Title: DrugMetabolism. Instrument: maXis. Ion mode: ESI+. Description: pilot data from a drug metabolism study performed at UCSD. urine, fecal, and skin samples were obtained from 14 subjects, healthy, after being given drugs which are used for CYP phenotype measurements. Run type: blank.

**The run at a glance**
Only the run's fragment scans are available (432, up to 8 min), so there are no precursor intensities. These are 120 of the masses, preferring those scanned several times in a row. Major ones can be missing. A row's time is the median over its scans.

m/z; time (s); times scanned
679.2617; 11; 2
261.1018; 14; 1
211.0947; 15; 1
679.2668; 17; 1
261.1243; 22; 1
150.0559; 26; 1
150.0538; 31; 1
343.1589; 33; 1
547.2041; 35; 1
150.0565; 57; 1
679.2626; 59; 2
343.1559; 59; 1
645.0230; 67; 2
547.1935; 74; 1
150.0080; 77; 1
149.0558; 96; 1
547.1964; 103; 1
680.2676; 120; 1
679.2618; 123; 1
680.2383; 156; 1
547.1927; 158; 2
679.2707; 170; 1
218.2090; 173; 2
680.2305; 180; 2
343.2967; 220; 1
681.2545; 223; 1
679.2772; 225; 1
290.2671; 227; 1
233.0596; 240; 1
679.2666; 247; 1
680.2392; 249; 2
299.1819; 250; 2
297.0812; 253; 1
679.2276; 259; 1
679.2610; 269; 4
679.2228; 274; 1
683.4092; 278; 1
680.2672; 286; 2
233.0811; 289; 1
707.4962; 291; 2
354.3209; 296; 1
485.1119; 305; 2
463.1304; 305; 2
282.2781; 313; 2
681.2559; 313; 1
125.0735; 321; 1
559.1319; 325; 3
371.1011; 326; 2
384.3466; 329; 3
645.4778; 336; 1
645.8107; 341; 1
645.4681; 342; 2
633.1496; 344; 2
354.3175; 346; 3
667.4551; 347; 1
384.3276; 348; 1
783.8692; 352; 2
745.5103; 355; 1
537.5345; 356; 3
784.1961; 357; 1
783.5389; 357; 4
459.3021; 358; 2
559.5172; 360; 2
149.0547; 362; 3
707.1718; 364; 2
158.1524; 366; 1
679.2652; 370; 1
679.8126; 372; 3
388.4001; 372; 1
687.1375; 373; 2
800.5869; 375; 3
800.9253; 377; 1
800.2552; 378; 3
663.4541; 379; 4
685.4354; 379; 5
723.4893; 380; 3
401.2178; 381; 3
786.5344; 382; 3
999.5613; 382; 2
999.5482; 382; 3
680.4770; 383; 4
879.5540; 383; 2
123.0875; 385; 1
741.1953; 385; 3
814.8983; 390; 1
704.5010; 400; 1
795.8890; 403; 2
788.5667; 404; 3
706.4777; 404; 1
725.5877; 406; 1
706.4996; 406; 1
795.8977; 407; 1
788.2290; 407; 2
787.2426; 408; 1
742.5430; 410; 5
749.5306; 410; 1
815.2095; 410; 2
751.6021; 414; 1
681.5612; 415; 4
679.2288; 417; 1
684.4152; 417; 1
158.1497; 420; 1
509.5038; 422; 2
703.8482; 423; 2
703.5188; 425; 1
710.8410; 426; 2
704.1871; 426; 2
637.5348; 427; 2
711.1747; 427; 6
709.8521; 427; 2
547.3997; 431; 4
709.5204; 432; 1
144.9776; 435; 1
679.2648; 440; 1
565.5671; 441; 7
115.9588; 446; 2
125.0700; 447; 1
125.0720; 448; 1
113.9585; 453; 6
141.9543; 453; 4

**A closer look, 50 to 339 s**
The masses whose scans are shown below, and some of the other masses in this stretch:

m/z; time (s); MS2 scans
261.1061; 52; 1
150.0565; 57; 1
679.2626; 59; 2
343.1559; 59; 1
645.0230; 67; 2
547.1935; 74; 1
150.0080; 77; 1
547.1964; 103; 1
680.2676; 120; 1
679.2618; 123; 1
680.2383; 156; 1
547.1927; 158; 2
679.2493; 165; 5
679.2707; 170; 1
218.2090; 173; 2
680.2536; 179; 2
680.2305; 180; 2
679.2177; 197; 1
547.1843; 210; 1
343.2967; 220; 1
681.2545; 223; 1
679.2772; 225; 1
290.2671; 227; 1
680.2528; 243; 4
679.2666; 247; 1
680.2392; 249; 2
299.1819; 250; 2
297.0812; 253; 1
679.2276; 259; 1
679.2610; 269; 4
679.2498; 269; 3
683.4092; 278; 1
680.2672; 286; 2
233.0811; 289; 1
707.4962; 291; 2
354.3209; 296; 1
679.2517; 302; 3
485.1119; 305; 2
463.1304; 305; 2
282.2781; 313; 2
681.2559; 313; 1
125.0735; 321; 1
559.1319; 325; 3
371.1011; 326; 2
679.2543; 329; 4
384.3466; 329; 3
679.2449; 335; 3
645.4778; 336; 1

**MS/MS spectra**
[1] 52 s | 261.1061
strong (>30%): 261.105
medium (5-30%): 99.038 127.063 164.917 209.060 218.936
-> Ion formula probably C13H14N3O3+. The selected precursor is its M+1 isotope peak.

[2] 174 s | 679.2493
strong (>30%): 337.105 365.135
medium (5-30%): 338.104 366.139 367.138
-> Ion formula probably C38H40NaO10+. Another ion of the same compound would help confirm this. Estimated probability 0.54.

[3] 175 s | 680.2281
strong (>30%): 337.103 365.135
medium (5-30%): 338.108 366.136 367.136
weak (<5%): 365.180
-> Formula candidates: C42H34NO8+, score 0.28.

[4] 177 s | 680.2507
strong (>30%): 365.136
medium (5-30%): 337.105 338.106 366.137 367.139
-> Formula candidates: C25H47NO18P+, score 0.11.

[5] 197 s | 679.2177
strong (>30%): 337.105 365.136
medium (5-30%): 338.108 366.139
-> Formula candidates: C27H39N2O18+, score 0.16.

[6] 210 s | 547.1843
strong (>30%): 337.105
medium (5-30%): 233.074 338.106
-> Formula candidates: C25H31N4O8S+, score 0.09.

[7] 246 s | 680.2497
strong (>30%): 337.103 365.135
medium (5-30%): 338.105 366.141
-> Formula candidates: C39H38NO10+, score 0.15.

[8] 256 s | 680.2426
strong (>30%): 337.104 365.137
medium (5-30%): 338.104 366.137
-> Formula candidates: C28H42NO18+, score 0.13.

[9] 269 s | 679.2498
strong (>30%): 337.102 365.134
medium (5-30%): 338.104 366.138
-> Ion formula probably C38H40NaO10+. Another ion of the same compound would help confirm this. Estimated probability 0.57.

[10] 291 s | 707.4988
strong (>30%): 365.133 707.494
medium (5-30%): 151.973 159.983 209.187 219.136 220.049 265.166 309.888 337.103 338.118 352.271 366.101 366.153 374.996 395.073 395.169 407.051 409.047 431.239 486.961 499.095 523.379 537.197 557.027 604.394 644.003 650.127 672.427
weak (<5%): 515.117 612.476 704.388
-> Ion formula probably C35H72NaO12+. Another ion of the same compound would help confirm this.

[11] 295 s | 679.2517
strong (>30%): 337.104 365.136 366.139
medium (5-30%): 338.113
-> Formula candidates: C40H39O10+, score 0.23.

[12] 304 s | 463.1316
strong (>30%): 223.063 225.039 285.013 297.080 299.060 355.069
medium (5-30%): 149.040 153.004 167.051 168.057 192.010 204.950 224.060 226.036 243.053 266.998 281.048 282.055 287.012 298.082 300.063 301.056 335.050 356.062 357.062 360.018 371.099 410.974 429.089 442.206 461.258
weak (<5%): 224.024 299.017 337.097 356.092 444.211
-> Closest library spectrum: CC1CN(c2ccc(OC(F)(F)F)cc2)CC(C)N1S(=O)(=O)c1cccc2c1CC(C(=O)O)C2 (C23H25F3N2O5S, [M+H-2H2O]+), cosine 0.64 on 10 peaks; too weak to name it.

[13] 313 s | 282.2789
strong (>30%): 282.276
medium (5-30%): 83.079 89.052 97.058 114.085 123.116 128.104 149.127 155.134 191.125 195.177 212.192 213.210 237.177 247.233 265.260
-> Composition C18H36NO+; not identified further. This scan alone may not settle the call.

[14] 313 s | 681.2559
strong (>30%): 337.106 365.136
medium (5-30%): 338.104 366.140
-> Formula candidates: C29H45O18+, score 0.14.

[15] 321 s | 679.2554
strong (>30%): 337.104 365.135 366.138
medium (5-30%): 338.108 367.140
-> Formula candidates: C31H44NaO15+, score 0.11; C28H43N2O17+, score 0.09.

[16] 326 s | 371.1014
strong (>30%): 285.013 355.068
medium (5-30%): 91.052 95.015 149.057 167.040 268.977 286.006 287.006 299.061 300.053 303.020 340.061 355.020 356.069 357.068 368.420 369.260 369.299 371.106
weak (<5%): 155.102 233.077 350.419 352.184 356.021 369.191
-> Reads as siloxane background ion. Estimated probability 0.95.

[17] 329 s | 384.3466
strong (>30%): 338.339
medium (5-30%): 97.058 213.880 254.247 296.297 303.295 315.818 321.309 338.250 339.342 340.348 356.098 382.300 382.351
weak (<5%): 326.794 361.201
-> Composition C23H46NO3+; not identified further. This scan alone may not settle the call. Estimated probability 0.92.
Annotated peaks:
m/z 338.339 C22H44NO+ (CH2O2 lost)
m/z 254.247 C16H32NO+ (C7H14O2 lost)

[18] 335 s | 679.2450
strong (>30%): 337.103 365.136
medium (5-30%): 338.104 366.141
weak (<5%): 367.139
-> Formula candidates: C29H43O18+, score 0.37.

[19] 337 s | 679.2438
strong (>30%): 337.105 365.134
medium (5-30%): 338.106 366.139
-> Formula candidates: C29H43O18+, score 0.40.

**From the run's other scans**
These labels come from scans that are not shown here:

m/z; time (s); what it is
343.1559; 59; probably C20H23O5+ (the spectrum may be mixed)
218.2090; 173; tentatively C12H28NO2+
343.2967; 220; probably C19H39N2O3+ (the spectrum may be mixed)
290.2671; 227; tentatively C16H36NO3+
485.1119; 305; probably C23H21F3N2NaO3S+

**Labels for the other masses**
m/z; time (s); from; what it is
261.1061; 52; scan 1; perhaps an isotope peak of C13H14N3O3+
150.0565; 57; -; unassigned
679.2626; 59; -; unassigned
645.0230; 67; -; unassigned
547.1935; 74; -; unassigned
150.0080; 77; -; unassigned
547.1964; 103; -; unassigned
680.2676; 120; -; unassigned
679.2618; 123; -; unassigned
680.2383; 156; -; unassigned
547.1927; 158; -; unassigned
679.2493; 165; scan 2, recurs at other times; tentatively C38H40NaO10+ (perhaps background, or a peak's tail)
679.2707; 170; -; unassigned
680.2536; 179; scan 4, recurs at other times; unassigned (perhaps background, or a peak's tail)
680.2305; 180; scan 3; unassigned
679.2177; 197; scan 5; unassigned
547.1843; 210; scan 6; unassigned
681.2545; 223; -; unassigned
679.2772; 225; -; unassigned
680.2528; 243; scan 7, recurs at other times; unassigned (perhaps background, or a peak's tail)
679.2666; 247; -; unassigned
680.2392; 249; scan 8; unassigned
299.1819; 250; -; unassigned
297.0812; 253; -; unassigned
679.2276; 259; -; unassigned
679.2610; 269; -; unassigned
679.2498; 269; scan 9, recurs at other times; tentatively C38H40NaO10+ (perhaps background, or a peak's tail)
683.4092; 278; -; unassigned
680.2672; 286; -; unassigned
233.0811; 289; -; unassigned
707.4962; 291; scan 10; tentatively C35H72NaO12+
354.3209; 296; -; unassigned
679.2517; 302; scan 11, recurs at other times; unassigned (perhaps background, or a peak's tail)
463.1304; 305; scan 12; unassigned
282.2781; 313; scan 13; probably C18H36NO+
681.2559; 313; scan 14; unassigned
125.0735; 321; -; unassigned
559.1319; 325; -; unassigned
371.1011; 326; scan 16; probably a siloxane background ion
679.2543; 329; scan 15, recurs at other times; unassigned (perhaps background, or a peak's tail)
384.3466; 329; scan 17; probably C23H46NO3+
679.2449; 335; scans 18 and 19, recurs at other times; unassigned (perhaps background, or a peak's tail)
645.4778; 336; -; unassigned